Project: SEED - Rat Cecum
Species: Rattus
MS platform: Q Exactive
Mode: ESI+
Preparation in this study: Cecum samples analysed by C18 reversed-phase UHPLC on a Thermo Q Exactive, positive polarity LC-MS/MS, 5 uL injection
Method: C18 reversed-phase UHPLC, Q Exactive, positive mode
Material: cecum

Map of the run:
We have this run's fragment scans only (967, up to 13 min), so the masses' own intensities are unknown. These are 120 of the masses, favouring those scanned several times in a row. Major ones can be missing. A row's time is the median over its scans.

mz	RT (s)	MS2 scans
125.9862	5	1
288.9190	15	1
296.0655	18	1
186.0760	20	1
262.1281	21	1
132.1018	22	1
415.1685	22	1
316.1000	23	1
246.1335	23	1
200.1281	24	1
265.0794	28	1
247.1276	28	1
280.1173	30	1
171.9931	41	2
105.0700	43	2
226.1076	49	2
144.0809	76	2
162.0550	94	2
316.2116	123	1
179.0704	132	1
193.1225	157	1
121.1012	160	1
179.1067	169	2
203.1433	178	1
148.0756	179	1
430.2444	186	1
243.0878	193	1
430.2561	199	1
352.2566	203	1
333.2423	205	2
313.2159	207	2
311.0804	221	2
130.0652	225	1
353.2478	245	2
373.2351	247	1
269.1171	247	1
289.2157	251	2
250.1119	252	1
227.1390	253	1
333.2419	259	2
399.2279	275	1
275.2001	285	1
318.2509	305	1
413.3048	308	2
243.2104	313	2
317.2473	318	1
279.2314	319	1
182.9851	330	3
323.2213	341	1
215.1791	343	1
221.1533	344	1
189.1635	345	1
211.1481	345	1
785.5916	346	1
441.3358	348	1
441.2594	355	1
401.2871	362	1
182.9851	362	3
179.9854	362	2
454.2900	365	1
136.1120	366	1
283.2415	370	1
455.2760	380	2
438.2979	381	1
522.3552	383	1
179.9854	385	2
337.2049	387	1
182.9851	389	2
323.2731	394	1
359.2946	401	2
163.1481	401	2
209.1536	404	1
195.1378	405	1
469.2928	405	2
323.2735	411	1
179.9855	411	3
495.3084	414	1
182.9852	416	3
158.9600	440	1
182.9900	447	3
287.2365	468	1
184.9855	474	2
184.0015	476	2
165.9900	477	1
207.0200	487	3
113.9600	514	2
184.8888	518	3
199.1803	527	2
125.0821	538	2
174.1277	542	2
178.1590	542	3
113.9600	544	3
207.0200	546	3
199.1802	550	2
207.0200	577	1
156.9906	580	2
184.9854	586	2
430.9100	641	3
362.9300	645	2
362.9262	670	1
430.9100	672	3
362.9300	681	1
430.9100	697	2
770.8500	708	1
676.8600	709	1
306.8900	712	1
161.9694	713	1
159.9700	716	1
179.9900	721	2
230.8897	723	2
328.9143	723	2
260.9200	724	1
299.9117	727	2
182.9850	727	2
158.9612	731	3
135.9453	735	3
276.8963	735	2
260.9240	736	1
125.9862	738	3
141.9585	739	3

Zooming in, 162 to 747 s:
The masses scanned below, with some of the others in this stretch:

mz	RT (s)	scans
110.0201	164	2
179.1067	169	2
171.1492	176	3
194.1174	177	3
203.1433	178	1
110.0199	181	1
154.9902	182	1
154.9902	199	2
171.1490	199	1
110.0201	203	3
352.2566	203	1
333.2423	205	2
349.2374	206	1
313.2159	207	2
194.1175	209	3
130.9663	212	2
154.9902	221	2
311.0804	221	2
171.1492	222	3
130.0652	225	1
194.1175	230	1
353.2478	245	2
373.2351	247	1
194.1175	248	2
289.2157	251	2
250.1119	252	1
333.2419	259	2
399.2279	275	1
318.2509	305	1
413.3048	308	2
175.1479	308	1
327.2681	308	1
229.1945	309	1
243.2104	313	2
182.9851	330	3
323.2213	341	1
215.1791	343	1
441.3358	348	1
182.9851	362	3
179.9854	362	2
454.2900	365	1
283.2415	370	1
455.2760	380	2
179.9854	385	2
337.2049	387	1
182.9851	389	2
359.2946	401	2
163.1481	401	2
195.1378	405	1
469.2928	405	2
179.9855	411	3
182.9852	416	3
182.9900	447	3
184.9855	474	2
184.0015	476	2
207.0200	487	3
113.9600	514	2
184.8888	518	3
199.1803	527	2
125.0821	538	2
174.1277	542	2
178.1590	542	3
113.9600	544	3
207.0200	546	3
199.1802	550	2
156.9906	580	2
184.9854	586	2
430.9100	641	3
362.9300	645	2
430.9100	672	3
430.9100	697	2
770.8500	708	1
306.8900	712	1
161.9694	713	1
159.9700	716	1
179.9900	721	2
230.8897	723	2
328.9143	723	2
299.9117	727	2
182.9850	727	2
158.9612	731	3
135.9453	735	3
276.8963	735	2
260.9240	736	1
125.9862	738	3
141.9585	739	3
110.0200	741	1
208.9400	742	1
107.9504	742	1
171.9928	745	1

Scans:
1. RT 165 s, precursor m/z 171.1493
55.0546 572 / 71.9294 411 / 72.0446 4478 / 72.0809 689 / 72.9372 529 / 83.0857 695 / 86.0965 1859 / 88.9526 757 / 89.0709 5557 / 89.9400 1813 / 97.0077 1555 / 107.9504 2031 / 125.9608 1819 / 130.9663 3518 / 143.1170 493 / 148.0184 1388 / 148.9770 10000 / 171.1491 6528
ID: Best ion formula, uncertain: C9H19N2O+. Some main peaks are unassigned, so the spectrum may be mixed.

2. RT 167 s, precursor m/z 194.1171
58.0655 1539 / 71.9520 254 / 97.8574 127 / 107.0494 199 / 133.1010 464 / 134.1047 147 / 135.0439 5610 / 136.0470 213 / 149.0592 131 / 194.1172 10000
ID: Tentatively (4-carboxyphenyl)methyl-trimethylazanium, C[N+](C)(C)Cc1ccc(C(=O)O)cc1 (C11H16NO2, [M]+). Estimated probability 0.57.
Fragment ions: 58.0655 C3H8N+; 133.1010 C10H13+ loss of CH3NO2; 135.0439 C8H7O2+ loss of C3H9N; 194.1172 precursor
Structure candidates for C11H16NO2 [M]+, most likely first: (4-carboxyphenyl)methyl-trimethylazanium, C[N+](C)(C)Cc1ccc(C(=O)O)cc1: 0.57; (3-carboxyphenyl)methyl-trimethylazanium, C[N+](C)(C)Cc1cccc(C(=O)O)c1: 0.06; none of these: 0.37

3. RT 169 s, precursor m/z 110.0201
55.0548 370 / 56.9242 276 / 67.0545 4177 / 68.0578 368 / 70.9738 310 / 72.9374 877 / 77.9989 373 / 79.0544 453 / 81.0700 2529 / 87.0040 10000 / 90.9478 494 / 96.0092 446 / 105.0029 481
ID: Reads as inorganic or metal-containing ion. This scan alone may not settle the call. Estimated probability 0.90.

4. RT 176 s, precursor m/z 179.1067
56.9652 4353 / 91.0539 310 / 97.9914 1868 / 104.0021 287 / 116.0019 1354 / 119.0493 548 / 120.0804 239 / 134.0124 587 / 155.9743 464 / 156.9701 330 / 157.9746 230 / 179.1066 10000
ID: Ion formula C11H15O2+; adduct and structure open. This scan alone may not settle the call.

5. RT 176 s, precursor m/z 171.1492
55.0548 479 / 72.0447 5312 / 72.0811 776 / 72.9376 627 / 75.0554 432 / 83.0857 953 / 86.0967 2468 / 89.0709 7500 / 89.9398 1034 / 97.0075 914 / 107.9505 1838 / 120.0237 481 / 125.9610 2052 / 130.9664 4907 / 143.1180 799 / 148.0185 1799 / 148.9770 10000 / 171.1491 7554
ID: Best ion formula, uncertain: C9H19N2O+.

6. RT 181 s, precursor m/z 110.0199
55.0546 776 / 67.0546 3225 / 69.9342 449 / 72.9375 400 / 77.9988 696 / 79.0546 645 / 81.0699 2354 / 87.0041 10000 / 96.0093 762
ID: Reads as inorganic or metal-containing ion. This scan alone may not settle the call. Estimated probability 0.90.

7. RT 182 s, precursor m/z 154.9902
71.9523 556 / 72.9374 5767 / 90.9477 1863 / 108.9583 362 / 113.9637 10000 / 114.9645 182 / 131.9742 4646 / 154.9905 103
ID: Reads as inorganic or metal-containing ion. Estimated probability 0.80.

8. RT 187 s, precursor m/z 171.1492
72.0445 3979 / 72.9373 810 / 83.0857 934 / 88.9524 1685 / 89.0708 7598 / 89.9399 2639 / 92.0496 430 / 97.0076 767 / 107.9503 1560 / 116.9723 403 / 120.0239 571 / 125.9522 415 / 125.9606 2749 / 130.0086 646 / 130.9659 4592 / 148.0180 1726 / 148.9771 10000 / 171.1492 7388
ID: Best ion formula, uncertain: C9H19N2O+. Some main peaks are unassigned, so the spectrum may be mixed.

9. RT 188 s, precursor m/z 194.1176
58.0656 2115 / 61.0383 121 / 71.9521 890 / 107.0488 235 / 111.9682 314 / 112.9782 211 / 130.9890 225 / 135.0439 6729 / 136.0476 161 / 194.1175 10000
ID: Tentatively (4-carboxyphenyl)methyl-trimethylazanium, C[N+](C)(C)Cc1ccc(C(=O)O)cc1 (C11H16NO2, [M]+). Estimated probability 0.57.
Fragment ions: 58.0656 C3H8N+; 135.0439 C8H7O2+ loss of C3H9N; 194.1175 precursor
Structure candidates for C11H16NO2 [M]+, most likely first: (4-carboxyphenyl)methyl-trimethylazanium, C[N+](C)(C)Cc1ccc(C(=O)O)cc1: 0.57; (3-carboxyphenyl)methyl-trimethylazanium, C[N+](C)(C)Cc1cccc(C(=O)O)c1: 0.06; none of these: 0.37

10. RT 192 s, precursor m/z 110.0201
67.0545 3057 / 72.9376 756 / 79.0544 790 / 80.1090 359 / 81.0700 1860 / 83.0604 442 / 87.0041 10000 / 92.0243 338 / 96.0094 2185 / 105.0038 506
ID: Reads as inorganic or metal-containing ion. This scan alone may not settle the call. Estimated probability 0.90.

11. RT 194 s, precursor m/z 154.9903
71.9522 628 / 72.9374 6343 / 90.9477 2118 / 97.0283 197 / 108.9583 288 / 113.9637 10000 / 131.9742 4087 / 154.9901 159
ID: Reads as inorganic or metal-containing ion. Estimated probability 0.80.

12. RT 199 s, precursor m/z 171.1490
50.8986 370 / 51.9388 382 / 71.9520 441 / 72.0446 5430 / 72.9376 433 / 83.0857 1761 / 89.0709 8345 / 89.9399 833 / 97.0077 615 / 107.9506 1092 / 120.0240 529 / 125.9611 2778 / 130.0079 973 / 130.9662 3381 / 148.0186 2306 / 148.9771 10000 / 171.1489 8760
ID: Best ion formula, uncertain: C9H19N2O+.

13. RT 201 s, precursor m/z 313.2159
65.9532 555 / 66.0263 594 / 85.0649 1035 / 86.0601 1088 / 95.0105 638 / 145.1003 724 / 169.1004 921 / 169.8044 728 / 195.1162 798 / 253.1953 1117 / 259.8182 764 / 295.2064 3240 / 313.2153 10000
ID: Tentatively dydrogesterone, CC(=O)C1CCC2C3C=CC4=CC(=O)CCC4(C)C3CCC12C or a related isomer (C21H28O2, [M+H]+). Estimated probability 0.56. Class: Steroids and steroid derivatives.
Fragment ions: 85.0649 C5H9O+; 145.1003 C11H13+; 169.1004 C13H13+; 195.1162 C15H15+; 253.1953 C19H25+ loss of C2H4O2; 295.2064 C21H27O+ loss of H2O; 313.2153 precursor
Structure candidates, most likely first: dydrogesterone, CC(=O)C1CCC2C3C=CC4=CC(=O)CCC4(C)C3CCC12C as [M+H]+: 0.34; 6beta-hydroxyprogesterone, CC(=O)C1CCC2C3CC(O)C4=CC(=O)CCC4(C)C3CCC12C as [M+H-H2O]+: 0.10; CCC1C=CC2=CC3=CCC4(C)C(O)CCC4C34CCC2(C1)O4 as [M+H]+: 0.04; none of these: 0.52

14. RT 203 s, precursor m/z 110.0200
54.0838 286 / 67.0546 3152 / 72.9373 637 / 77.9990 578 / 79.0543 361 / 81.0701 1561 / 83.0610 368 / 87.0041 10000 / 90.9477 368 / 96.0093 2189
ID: Reads as inorganic or metal-containing ion. This scan alone may not settle the call. Estimated probability 0.90.

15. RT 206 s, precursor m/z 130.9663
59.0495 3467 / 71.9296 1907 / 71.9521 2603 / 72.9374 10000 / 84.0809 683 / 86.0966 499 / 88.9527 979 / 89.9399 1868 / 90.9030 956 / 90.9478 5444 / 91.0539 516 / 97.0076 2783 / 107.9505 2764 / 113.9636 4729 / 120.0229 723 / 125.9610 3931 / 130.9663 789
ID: Reads as inorganic or metal-containing ion. Estimated probability 0.80.

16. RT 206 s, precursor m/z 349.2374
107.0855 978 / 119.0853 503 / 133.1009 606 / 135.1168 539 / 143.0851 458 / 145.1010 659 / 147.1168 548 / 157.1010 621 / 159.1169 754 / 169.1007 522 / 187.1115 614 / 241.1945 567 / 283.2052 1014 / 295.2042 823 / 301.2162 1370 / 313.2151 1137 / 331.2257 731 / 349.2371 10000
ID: Tentatively Alfadolone, CC12CC(=O)C3C(CCC4CC(O)CCC43C)C1CCC2C(=O)CO (C21H32O4, [M+H]+). Estimated probability 0.61. Class: Steroids and steroid derivatives.
Fragment ions: 107.0855 C8H11+; 119.0853 C9H11+; 133.1009 C10H13+; 135.1168 C10H15+; 143.0851 C11H11+; 145.1010 C11H13+; 147.1168 C11H15+; 157.1010 C12H13+; 159.1169 C12H15+; 169.1007 C13H13+; 187.1115 C13H15O+; 241.1945 C18H25+; 283.2052 C20H27O+; 301.2162 C20H29O2+ loss of CH4O2; 313.2151 C21H29O2+ loss of 2 H2O; 331.2257 C21H31O3+ loss of H2O; 349.2371 precursor
Structure candidates for C21H32O4 [M+H]+, most likely first: Alfadolone, CC12CC(=O)C3C(CCC4CC(O)CCC43C)C1CCC2C(=O)CO: 0.61; CC(=O)C1(O)CCC2C3CCC4CC(O)CCC4(C)C3C(=O)CC21C: 0.07; CC12CCCCC1CCC1C2C2CC3(C(O)O2)C(C(=O)CO)CCC13: 0.05; CC12CCC(O)CC1CCC1C2C(=O)CC2(C)C1CCC(=O)C2(C)O: 0.04; none of these: 0.23

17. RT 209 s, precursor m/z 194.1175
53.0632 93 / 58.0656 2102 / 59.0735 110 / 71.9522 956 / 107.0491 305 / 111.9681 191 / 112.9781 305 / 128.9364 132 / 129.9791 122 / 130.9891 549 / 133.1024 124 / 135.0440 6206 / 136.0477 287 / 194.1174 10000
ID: C11H16NO2+; most likely C11H16NO2 as [M]+. No structure assigned. Estimated probability 0.81.
Fragment ions: 58.0656 C3H8N+; 107.0491 C7H7O+ loss of C4H9NO; 135.0440 C8H7O2+ loss of C3H9N; 194.1174 precursor
Structure candidates for C11H16NO2 [M]+, most likely first: (4-carboxyphenyl)methyl-trimethylazanium, C[N+](C)(C)Cc1ccc(C(=O)O)cc1: 0.48; (3-carboxyphenyl)methyl-trimethylazanium, C[N+](C)(C)Cc1cccc(C(=O)O)c1: 0.03; none of these: 0.49

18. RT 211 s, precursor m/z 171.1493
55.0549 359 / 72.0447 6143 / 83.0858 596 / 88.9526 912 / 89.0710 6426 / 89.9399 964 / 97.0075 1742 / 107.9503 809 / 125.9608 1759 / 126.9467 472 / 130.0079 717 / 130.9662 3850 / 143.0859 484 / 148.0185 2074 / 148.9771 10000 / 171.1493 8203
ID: Best ion formula, uncertain: C9H19N2O+.

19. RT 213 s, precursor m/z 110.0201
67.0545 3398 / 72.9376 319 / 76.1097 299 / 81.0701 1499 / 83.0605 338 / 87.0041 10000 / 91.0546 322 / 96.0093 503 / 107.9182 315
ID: Reads as inorganic or metal-containing ion. This scan alone may not settle the call. Estimated probability 0.90.

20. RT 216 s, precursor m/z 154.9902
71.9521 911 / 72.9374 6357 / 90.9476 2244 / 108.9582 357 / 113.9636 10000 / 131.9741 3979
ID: Reads as inorganic or metal-containing ion. Estimated probability 0.80.

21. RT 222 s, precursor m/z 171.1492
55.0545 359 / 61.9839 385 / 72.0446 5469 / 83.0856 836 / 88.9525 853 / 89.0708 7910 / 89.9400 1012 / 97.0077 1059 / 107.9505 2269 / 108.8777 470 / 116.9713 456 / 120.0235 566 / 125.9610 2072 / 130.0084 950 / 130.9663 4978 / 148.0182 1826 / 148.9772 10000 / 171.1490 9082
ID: Best ion formula, uncertain: C9H19N2O+.

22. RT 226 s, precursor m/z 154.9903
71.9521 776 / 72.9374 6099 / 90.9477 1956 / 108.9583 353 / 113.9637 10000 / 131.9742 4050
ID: Reads as inorganic or metal-containing ion. Estimated probability 0.80.

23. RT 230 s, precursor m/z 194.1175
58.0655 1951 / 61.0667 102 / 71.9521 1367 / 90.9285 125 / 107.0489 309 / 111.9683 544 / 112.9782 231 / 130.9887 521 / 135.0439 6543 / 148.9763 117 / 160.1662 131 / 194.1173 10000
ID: C11H16NO2+; most likely C11H16NO2 as [M]+. No structure assigned. Estimated probability 0.80.
Fragment ions: 58.0655 C3H8N+; 107.0489 C7H7O+ loss of C4H9NO; 135.0439 C8H7O2+ loss of C3H9N; 194.1173 precursor
Structure candidates for C11H16NO2 [M]+, most likely first: (4-carboxyphenyl)methyl-trimethylazanium, C[N+](C)(C)Cc1ccc(C(=O)O)cc1: 0.48; (3-carboxyphenyl)methyl-trimethylazanium, C[N+](C)(C)Cc1cccc(C(=O)O)c1: 0.03; none of these: 0.49

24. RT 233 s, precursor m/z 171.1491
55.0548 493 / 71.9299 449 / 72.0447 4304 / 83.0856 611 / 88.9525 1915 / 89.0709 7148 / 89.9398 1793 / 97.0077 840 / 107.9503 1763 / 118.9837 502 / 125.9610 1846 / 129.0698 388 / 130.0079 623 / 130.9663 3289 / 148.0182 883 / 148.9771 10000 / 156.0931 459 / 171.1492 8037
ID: Best ion formula, uncertain: C9H19N2O+.

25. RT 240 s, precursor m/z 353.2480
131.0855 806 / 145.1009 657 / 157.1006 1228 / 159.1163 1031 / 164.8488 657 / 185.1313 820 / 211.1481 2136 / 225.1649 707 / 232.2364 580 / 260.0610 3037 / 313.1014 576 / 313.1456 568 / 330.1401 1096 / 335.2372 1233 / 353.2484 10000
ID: Ion formula C24H33O2+; adduct and structure open. This scan alone may not settle the call.

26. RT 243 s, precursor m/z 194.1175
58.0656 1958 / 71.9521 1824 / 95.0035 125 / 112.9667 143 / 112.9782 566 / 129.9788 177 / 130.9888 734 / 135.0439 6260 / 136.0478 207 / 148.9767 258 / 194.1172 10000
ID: C11H16NO2+; most likely C11H16NO2 as [M]+. No structure assigned. Estimated probability 0.81.
Fragment ions: 58.0656 C3H8N+; 135.0439 C8H7O2+ loss of C3H9N; 194.1172 precursor
Structure candidates for C11H16NO2 [M]+, most likely first: (4-carboxyphenyl)methyl-trimethylazanium, C[N+](C)(C)Cc1ccc(C(=O)O)cc1: 0.48; (3-carboxyphenyl)methyl-trimethylazanium, C[N+](C)(C)Cc1cccc(C(=O)O)c1: 0.03; none of these: 0.49

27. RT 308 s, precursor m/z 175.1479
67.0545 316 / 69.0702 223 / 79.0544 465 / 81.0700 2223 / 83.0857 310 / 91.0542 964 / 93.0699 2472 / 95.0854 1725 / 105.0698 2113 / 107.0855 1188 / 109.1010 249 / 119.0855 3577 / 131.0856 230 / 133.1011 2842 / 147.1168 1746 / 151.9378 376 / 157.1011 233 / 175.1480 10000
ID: Ion formula C13H19+; adduct and structure open. Estimated probability 1.00.
Fragment ions: 67.0545 C5H7+; 69.0702 C5H9+; 79.0544 C6H7+ loss of C7H12; 81.0700 C6H9+ loss of C7H10; 83.0857 C6H11+ loss of C7H8; 91.0542 C7H7+ loss of C6H12; 93.0699 C7H9+ loss of C6H10; 95.0854 C7H11+ loss of C6H8; 105.0698 C8H9+ loss of C5H10; 107.0855 C8H11+ loss of C5H8; 109.1010 C8H13+ loss of C5H6; 119.0855 C9H11+ loss of C4H8; 131.0856 C10H11+ loss of C3H8; 133.1011 C10H13+ loss of C3H6; 147.1168 C11H15+ loss of C2H4; 175.1480 precursor

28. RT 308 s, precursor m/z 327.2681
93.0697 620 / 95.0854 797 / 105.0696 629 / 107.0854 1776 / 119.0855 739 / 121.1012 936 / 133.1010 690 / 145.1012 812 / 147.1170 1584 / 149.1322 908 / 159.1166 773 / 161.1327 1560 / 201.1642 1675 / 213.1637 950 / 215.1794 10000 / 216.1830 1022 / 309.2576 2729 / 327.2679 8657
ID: Ion formula C23H35O+; adduct and structure open. Estimated probability 1.00. Class: Steroids and steroid derivatives.
Fragment ions: 93.0697 C7H9+; 95.0854 C7H11+; 105.0696 C8H9+; 107.0854 C8H11+; 119.0855 C9H11+; 121.1012 C9H13+; 133.1010 C10H13+; 145.1012 C11H13+; 147.1170 C11H15+; 149.1322 C11H17+; 159.1166 C12H15+; 161.1327 C12H17+; 201.1642 C15H21+; 213.1637 C16H21+; 215.1794 C16H23+; 309.2576 C23H33+ loss of H2O; 327.2679 precursor

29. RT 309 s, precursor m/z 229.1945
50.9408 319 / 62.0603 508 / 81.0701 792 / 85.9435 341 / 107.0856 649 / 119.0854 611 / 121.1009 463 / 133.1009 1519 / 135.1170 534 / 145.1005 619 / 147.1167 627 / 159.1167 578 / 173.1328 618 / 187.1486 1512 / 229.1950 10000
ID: Ion formula C17H25+; adduct and structure open. Estimated probability 0.99.
Fragment ions: 81.0701 C6H9+; 107.0856 C8H11+; 119.0854 C9H11+; 121.1009 C9H13+; 133.1009 C10H13+ loss of C7H12; 135.1170 C10H15+ loss of C7H10; 145.1005 C11H13+ loss of C6H12; 147.1167 C11H15+ loss of C6H10; 159.1167 C12H15+ loss of C5H10; 173.1328 C13H17+ loss of C4H8; 187.1486 C14H19+ loss of C3H6; 229.1950 precursor

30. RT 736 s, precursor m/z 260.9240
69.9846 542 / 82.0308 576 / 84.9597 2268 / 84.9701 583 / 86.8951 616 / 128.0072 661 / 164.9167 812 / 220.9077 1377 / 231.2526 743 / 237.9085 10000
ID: Reads as inorganic or metal-containing ion. This scan alone may not settle the call. Estimated probability 0.78.

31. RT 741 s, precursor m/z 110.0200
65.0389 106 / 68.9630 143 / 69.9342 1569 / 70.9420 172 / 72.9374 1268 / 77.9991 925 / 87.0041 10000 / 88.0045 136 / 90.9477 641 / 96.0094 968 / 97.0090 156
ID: Reads as inorganic or metal-containing ion. This scan alone may not settle the call. Estimated probability 0.90.

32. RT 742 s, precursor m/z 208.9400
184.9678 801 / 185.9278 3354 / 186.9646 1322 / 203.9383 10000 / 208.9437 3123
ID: Reads as inorganic or metal-containing ion. Estimated probability 0.80.

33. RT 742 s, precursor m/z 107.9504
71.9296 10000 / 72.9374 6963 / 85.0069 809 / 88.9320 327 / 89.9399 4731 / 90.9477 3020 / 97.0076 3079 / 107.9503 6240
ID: Reads as inorganic or metal-containing ion. Estimated probability 0.80.

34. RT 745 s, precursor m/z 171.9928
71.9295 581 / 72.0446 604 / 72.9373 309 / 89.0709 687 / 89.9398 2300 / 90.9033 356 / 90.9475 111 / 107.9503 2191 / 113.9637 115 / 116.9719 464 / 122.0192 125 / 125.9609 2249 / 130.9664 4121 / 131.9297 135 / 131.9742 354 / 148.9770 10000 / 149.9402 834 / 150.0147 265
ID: Reads as inorganic or metal-containing ion. Estimated probability 0.80.

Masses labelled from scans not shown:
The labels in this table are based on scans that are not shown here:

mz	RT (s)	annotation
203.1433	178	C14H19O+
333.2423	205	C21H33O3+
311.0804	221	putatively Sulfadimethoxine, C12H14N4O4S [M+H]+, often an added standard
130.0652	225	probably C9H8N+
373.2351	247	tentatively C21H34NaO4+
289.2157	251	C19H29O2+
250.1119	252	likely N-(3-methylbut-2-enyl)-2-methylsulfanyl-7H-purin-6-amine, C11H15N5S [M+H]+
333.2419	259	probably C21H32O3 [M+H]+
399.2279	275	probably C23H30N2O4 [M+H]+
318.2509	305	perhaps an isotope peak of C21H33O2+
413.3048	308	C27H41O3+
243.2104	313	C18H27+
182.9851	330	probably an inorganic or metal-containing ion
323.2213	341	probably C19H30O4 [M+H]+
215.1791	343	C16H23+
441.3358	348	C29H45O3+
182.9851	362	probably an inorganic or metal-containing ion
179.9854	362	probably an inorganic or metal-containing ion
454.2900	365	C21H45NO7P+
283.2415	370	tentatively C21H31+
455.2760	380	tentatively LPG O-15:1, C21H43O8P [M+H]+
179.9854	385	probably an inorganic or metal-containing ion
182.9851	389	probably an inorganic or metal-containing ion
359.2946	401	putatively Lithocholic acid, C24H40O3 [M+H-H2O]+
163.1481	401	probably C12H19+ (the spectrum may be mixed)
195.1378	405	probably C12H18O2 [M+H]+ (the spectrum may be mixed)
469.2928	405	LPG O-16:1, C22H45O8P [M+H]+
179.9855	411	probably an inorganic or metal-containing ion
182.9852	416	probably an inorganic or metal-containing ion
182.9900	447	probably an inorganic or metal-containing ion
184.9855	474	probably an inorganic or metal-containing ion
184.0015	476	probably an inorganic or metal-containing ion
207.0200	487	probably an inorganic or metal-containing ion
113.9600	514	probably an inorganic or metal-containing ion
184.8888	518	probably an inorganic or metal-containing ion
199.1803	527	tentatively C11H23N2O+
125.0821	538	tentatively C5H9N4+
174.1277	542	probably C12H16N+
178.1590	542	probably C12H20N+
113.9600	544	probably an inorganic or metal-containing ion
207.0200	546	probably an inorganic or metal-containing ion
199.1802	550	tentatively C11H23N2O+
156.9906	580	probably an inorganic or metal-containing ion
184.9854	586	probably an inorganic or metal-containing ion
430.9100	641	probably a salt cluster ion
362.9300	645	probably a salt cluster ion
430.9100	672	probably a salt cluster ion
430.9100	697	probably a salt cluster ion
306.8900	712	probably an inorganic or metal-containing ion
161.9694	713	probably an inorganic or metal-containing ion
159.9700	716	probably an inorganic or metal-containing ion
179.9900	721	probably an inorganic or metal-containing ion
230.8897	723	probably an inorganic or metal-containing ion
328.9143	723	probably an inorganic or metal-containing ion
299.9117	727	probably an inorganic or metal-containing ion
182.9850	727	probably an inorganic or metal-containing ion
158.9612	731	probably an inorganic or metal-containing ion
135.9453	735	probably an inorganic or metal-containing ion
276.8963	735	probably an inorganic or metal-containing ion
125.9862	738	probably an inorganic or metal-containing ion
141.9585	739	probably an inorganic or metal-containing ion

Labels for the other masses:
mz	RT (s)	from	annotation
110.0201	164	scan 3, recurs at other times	probably an inorganic or metal-containing ion (perhaps background, or a peak's tail)
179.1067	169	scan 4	probably C11H15O2+
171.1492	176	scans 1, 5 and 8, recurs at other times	tentatively C9H19N2O+ (the spectrum may be mixed) (perhaps background, or a peak's tail)
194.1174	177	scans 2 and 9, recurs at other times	tentatively (4-carboxyphenyl)methyl-trimethylazanium, C11H16NO2 [M]+, usually a lab contaminant (perhaps background, or a peak's tail)
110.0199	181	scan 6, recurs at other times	probably an inorganic or metal-containing ion (perhaps background, or a peak's tail)
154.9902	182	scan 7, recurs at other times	probably an inorganic or metal-containing ion (perhaps background, or a peak's tail)
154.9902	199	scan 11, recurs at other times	probably an inorganic or metal-containing ion (perhaps background, or a peak's tail)
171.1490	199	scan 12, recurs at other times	tentatively C9H19N2O+ (perhaps background, or a peak's tail)
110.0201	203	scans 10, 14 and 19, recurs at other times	probably an inorganic or metal-containing ion (perhaps background, or a peak's tail)
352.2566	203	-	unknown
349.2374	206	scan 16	tentatively Alfadolone, C21H32O4 [M+H]+
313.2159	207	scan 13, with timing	tentatively dydrogesterone or an isomer, C21H28O2 [M+H]+, though it may just be [M+H-2H2O]+ of the molecule that gives 349.2374 (tentatively Alfadolone)
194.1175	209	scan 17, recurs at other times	probably C11H16NO2 [M]+ (perhaps background, or a peak's tail)
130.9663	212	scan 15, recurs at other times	probably an inorganic or metal-containing ion (perhaps background, or a peak's tail)
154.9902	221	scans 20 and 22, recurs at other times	probably an inorganic or metal-containing ion (perhaps background, or a peak's tail)
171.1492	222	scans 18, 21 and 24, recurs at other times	tentatively C9H19N2O+ (perhaps background, or a peak's tail)
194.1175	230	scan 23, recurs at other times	probably C11H16NO2 [M]+ (perhaps background, or a peak's tail)
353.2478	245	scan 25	probably C24H33O2+
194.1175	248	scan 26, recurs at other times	probably C11H16NO2 [M]+ (perhaps background, or a peak's tail)
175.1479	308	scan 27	C13H19+
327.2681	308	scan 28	C23H35O+
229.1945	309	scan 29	C17H25+
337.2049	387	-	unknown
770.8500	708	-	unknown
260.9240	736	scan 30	probably an inorganic or metal-containing ion
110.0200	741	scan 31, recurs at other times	probably an inorganic or metal-containing ion (perhaps background, or a peak's tail)
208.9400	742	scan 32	probably an inorganic or metal-containing ion
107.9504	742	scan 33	probably an inorganic or metal-containing ion
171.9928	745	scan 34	probably an inorganic or metal-containing ion